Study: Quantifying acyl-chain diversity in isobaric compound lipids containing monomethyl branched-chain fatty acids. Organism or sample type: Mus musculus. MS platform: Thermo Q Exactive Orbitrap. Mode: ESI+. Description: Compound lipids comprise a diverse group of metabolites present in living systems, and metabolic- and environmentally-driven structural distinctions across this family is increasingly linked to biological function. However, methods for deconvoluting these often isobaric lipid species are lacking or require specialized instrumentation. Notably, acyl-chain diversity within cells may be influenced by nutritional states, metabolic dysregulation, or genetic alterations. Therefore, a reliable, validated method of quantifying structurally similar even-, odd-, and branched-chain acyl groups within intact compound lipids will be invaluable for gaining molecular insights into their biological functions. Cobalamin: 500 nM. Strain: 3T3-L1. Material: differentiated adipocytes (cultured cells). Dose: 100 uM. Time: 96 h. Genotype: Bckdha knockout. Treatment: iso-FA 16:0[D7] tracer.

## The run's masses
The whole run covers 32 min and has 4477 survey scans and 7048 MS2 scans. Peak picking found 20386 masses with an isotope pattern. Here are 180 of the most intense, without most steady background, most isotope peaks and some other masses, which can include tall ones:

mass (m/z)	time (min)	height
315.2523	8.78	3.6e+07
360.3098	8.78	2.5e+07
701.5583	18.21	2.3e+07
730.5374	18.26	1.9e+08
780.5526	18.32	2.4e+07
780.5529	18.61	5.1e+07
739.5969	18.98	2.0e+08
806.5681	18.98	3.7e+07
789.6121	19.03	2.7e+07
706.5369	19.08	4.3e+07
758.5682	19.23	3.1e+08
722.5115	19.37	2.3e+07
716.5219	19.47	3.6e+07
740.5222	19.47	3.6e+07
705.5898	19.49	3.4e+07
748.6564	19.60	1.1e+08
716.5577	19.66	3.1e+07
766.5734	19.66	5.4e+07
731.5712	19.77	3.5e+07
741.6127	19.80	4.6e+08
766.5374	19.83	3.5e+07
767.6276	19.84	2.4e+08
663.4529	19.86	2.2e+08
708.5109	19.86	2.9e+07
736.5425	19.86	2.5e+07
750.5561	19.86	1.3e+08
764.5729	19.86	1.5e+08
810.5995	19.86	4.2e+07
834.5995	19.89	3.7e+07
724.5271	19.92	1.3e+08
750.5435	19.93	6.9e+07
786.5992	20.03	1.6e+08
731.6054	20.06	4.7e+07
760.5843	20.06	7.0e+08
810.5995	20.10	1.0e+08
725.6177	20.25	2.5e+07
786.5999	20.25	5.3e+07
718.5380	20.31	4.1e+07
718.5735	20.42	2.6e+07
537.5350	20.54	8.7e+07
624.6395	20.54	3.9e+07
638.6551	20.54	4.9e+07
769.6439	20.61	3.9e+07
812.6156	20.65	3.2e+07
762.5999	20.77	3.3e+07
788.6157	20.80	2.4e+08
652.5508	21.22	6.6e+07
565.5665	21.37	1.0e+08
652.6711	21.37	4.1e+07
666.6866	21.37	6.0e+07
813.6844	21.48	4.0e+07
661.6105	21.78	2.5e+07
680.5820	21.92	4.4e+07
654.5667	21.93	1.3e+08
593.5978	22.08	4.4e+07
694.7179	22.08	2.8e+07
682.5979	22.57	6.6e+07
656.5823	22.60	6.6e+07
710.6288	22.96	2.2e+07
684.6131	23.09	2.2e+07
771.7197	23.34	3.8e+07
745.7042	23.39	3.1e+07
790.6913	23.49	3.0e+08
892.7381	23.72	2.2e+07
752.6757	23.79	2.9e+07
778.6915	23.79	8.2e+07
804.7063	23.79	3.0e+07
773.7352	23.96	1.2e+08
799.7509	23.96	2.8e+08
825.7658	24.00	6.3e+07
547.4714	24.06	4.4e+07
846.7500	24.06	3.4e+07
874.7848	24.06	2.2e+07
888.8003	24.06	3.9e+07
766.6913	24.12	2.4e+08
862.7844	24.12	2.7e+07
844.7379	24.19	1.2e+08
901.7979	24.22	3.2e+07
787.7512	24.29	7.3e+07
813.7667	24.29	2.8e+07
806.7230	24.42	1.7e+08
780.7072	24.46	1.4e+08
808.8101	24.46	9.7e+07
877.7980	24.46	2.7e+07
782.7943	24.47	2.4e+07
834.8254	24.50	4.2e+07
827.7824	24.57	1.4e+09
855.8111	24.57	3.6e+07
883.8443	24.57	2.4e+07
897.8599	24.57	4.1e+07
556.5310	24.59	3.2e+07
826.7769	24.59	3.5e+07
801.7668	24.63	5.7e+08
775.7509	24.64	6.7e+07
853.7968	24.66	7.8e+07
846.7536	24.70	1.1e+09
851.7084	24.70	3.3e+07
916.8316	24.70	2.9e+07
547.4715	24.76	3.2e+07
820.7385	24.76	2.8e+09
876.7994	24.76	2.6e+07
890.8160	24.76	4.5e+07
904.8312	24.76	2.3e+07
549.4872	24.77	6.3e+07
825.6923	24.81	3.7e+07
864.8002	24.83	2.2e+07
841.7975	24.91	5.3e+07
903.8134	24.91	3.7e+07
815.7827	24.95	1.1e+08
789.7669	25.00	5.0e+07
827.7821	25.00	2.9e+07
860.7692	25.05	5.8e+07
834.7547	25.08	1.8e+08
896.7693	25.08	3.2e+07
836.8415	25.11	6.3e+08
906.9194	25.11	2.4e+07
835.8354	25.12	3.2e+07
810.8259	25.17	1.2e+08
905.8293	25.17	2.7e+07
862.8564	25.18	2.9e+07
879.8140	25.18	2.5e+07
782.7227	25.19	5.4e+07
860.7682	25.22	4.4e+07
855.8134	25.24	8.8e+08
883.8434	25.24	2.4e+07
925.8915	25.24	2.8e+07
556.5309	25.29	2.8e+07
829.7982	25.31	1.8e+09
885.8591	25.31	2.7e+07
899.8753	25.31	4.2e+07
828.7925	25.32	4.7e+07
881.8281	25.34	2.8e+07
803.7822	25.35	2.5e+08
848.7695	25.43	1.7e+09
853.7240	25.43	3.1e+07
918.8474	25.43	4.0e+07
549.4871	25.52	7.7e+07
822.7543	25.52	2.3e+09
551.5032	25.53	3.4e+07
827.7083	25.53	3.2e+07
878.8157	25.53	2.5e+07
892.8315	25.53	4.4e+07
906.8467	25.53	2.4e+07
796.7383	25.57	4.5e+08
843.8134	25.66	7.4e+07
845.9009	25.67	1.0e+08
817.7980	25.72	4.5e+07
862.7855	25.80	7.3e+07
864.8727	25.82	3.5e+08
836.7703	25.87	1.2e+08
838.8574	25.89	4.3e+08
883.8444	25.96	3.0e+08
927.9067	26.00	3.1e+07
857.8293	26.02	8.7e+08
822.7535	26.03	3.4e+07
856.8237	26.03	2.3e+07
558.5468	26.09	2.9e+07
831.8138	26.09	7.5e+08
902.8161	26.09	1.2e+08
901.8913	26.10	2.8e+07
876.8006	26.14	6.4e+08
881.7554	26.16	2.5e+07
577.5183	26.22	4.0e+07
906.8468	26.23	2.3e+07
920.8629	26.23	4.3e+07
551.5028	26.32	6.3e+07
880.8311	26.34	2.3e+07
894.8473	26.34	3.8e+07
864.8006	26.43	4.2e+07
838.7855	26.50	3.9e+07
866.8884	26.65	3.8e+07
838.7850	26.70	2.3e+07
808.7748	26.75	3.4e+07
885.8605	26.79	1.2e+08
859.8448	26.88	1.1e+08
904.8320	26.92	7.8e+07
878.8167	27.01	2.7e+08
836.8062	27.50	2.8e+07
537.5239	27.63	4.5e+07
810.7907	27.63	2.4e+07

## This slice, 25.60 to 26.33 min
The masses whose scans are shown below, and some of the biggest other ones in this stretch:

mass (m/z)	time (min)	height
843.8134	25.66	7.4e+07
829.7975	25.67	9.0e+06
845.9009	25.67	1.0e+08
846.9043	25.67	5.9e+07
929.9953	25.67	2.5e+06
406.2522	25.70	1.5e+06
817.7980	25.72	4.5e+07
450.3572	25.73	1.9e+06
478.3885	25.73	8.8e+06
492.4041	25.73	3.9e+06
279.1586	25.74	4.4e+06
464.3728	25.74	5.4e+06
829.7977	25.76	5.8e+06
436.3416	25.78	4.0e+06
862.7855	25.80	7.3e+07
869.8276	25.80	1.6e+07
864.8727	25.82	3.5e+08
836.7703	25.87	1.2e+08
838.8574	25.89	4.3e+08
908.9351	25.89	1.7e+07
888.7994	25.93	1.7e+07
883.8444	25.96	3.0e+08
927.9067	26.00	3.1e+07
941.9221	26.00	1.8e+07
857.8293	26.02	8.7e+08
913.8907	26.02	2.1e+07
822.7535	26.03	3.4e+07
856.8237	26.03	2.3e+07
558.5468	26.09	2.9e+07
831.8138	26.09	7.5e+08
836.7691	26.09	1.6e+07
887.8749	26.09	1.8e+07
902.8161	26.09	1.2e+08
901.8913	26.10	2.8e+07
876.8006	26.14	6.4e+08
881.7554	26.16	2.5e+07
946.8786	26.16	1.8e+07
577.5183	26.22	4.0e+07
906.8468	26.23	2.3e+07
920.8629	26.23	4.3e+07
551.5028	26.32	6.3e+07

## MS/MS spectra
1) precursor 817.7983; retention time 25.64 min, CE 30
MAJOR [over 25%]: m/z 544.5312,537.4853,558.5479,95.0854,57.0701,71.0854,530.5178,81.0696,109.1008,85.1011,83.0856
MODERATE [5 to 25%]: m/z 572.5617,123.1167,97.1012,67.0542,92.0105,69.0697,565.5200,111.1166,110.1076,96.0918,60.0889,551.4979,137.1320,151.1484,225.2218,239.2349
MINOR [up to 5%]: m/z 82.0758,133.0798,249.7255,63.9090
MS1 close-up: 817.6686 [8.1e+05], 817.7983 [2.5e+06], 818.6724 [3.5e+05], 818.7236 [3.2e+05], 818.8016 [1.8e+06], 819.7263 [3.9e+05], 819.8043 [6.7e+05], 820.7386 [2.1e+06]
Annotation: Small ions: 151.1484 C11H19+, 137.1320 C10H17+, 123.1167 C9H15+, 111.1166 C8H15+, 109.1008 C8H13+, 97.1012 C7H13+, 95.0854 C7H11+, 85.1011 C6H13+, 83.0856 C6H11+, 81.0696 C6H9+, 71.0854 C5H11+, 69.0697 C5H9+, 67.0542 C5H7+, 57.0701 C4H9+.

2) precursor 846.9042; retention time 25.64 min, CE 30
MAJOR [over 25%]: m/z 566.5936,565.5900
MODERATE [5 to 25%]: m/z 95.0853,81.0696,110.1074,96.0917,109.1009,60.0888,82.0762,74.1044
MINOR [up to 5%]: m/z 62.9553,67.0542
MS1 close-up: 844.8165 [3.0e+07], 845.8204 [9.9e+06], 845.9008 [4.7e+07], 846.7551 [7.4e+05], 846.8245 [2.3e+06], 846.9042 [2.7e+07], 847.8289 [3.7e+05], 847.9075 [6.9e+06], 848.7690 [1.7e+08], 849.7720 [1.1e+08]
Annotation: Small ions: 109.1009 C8H13+, 95.0853 C7H11+, 81.0696 C6H9+.

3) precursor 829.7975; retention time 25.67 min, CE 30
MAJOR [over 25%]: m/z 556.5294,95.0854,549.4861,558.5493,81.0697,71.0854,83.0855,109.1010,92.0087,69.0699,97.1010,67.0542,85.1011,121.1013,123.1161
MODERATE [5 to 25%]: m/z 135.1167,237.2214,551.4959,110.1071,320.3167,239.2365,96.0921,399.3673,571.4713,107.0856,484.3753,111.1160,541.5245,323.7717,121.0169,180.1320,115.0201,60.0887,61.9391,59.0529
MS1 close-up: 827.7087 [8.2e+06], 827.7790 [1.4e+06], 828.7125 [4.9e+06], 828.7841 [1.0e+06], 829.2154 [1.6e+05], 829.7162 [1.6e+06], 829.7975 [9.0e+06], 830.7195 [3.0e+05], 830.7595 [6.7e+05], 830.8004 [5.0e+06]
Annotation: Small ions: 135.1167 C10H15+, 123.1161 C9H15+, 121.1013 C9H13+, 111.1160 C8H15+, 109.1010 C8H13+, 107.0856 C8H11+, 97.1010 C7H13+, 95.0854 C7H11+, 85.1011 C6H13+, 83.0855 C6H11+, 81.0697 C6H9+, 71.0854 C5H11+, 69.0699 C5H9+, 67.0542 C5H7+.

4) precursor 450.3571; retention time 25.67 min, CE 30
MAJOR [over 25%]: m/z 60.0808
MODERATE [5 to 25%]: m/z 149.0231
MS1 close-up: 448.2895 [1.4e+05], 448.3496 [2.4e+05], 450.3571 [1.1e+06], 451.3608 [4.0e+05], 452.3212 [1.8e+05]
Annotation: The ion is C27H48NO4+. A better scan would help confirm this.
Assigned peaks:
- m/z 149.0231 C8H5O3+
- m/z 60.0808 C3H10N+

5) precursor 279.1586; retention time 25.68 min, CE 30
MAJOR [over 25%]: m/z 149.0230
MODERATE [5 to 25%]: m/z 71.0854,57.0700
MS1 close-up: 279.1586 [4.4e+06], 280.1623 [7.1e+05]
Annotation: [M+H]+ of C16H22O4; best candidate, uncertain: MEHP, CCCCC(CC)COC(=O)c1ccccc1C(=O)O. Class: Benzene and substituted derivatives.
Candidates for C16H22O4 [M+H]+, with the chance of each:
- 67% MEHP, CCCCC(CC)COC(=O)c1ccccc1C(=O)O
- 4% Octyl hydrogen phthalate, CCCCCCCCOC(=O)c1ccccc1C(=O)O
- 29% other
Assigned peaks:
- m/z 149.0230 C8H5O3+
- m/z 71.0854 C5H11+
- m/z 57.0700 C4H9+

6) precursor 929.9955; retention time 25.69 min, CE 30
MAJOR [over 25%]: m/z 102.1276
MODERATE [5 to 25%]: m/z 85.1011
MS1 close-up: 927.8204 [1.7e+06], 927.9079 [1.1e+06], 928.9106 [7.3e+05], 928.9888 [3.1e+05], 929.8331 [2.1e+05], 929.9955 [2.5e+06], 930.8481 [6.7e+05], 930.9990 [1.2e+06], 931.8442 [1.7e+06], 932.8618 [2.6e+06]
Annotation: Small ions: 102.1276 C6H16N+, 85.1011 C6H13+.

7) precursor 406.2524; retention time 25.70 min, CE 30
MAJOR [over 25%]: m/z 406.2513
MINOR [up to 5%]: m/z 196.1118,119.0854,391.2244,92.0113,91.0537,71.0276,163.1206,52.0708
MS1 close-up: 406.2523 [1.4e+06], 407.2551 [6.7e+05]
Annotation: [M+H]+ of C30H31N; best candidate, uncertain: diAMS, CC(C)(c1ccccc1)c1ccc(Nc2ccc(C(C)(C)c3ccccc3)cc2)cc1. Class: Benzene and substituted derivatives.
Candidates for C30H31N [M+H]+, with the chance of each:
- 68% diAMS, CC(C)(c1ccccc1)c1ccc(Nc2ccc(C(C)(C)c3ccccc3)cc2)cc1
- 32% other
Assigned peaks:
- m/z 406.2513 precursor
- m/z 196.1118 C14H14N+
- m/z 119.0854 C9H11+
- m/z 91.0537 C7H7+

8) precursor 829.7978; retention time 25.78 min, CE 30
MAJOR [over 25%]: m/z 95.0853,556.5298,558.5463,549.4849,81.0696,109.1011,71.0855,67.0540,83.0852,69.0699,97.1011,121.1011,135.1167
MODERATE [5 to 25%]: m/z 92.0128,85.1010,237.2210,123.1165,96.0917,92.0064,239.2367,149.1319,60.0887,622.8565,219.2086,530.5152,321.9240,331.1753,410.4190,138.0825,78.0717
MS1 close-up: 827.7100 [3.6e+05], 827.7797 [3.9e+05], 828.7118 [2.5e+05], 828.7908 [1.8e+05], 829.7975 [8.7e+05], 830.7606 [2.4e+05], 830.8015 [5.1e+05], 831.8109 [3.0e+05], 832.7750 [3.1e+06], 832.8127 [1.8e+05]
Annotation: Small ions: 149.1319 C11H17+, 135.1167 C10H15+, 123.1165 C9H15+, 121.1011 C9H13+, 109.1011 C8H13+, 97.1011 C7H13+, 95.0853 C7H11+, 85.1010 C6H13+, 83.0852 C6H11+, 81.0696 C6H9+, 71.0855 C5H11+, 69.0699 C5H9+, 67.0540 C5H7+.

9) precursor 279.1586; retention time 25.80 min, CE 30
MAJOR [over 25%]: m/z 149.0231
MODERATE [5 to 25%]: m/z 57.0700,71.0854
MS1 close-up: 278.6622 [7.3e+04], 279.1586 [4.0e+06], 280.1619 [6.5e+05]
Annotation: [M+H]+ of C16H22O4; best candidate, uncertain: MEHP, CCCCC(CC)COC(=O)c1ccccc1C(=O)O.
Candidates for C16H22O4 [M+H]+, with the chance of each:
- 66% MEHP, CCCCC(CC)COC(=O)c1ccccc1C(=O)O
- 4% Octyl hydrogen phthalate, CCCCCCCCOC(=O)c1ccccc1C(=O)O
- 30% other
Assigned peaks:
- m/z 149.0231 C8H5O3+
- m/z 71.0854 C5H11+
- m/z 57.0700 C4H9+

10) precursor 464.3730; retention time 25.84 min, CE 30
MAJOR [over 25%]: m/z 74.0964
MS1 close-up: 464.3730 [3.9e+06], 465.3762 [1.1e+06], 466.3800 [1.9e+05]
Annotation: Tentative composition C28H50NO4+.
Assigned peaks:
- m/z 74.0964 C4H12N+

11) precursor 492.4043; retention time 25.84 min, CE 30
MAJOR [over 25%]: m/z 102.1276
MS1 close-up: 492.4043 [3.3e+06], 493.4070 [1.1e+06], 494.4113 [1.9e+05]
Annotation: Tentative composition C30H54NO4+.

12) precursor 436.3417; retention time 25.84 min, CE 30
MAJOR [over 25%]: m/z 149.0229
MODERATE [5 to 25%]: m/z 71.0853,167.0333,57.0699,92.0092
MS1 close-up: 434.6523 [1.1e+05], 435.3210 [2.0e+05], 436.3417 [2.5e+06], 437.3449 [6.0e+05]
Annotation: Ion C26H46NO4+, likely [M+NH4]+ of C26H42O4; structure open. Class: Benzene and substituted derivatives.
Candidates for C26H42O4 [M+NH4]+, with the chance of each:
- 11% Dinonyl phthalate, CCCCCCCCCOC(=O)c1ccccc1C(=O)OCCCCCCCCC
- 5% Octyl decyl phthalate, CCCCCCCCCCOC(=O)c1ccccc1C(=O)OCCCCCCCC
- 4% 1-O-heptyl 2-O-undecyl benzene-1,2-dicarboxylate, CCCCCCCCCCCOC(=O)c1ccccc1C(=O)OCCCCCCC
- 3% bis(2-ethylheptyl) benzene-1,2-dicarboxylate, CCCCCC(CC)COC(=O)c1ccccc1C(=O)OCC(CC)CCCCC
- 77% other
Assigned peaks:
- m/z 167.0333 C8H7O4+
- m/z 149.0229 C8H5O3+
- m/z 71.0853 C5H11+
- m/z 57.0699 C4H9+

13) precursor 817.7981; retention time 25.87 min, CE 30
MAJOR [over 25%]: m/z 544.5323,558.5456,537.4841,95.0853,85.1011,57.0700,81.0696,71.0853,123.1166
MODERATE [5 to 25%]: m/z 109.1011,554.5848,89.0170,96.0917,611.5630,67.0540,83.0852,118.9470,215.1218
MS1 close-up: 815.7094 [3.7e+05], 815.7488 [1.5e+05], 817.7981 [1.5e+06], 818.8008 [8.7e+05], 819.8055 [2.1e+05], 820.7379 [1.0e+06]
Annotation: Small ions: 123.1166 C9H15+, 109.1011 C8H13+, 95.0853 C7H11+, 85.1011 C6H13+, 83.0852 C6H11+, 81.0696 C6H9+, 71.0853 C5H11+, 67.0540 C5H7+, 57.0700 C4H9+.

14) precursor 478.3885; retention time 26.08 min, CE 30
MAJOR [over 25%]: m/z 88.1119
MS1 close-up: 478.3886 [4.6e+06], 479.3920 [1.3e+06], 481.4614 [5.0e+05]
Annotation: Tentative composition C29H52NO4+. Class: Steroids and steroid derivatives.
Assigned peaks:
- m/z 88.1119 C5H14N+

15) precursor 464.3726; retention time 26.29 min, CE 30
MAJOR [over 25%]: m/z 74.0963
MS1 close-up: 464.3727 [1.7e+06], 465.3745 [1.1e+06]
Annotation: Tentative composition C28H50NO4+.
Assigned peaks:
- m/z 74.0963 C4H12N+

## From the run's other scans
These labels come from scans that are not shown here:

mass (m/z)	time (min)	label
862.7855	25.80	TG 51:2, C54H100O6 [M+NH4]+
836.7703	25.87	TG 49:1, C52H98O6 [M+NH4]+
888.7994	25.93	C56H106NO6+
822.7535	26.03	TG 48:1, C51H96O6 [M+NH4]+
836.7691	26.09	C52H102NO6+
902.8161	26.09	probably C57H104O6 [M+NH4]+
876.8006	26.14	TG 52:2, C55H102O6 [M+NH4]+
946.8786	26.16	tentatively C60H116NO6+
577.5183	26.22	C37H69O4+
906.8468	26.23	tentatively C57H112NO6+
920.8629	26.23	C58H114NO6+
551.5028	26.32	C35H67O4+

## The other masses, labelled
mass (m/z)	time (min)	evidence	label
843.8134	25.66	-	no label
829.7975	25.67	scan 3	no label
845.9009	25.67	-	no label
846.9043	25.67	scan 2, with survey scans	probably an isotope peak of 845.9009
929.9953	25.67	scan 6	no label
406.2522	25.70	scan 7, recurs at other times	tentatively diAMS, C30H31N [M+H]+, usually a lab contaminant (perhaps background, or a peak's tail)
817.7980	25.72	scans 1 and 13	no label
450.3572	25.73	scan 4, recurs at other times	probably C27H48NO4+ (perhaps background, or a peak's tail)
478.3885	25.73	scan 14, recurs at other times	tentatively C29H52NO4+ (perhaps background, or a peak's tail)
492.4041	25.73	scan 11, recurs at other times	tentatively C30H54NO4+ (perhaps background, or a peak's tail)
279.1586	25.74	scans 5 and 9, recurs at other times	tentatively MEHP, C16H22O4 [M+H]+, usually a lab contaminant (perhaps background, or a peak's tail)
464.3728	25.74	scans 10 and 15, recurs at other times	tentatively C28H50NO4+ (perhaps background, or a peak's tail)
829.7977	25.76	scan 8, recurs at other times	no label (perhaps background, or a peak's tail)
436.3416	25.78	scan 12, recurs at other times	probably C26H42O4 [M+NH4]+ (perhaps background, or a peak's tail)
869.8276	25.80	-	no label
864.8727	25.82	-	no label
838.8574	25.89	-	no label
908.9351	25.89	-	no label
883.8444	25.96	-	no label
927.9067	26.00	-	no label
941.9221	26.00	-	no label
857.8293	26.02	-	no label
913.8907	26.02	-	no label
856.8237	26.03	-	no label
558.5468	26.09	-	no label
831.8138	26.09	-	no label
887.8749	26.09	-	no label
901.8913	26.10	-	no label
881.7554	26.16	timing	probably [M+Na]+ of the molecule that gives 876.8006 (TG 52:2)

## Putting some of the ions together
- At 26.14 min, 2 masses probably come from one molecule, TG 52:2 (C55H102O6): 876.8006 [M+NH4]+ and 881.7554 [M+Na]+.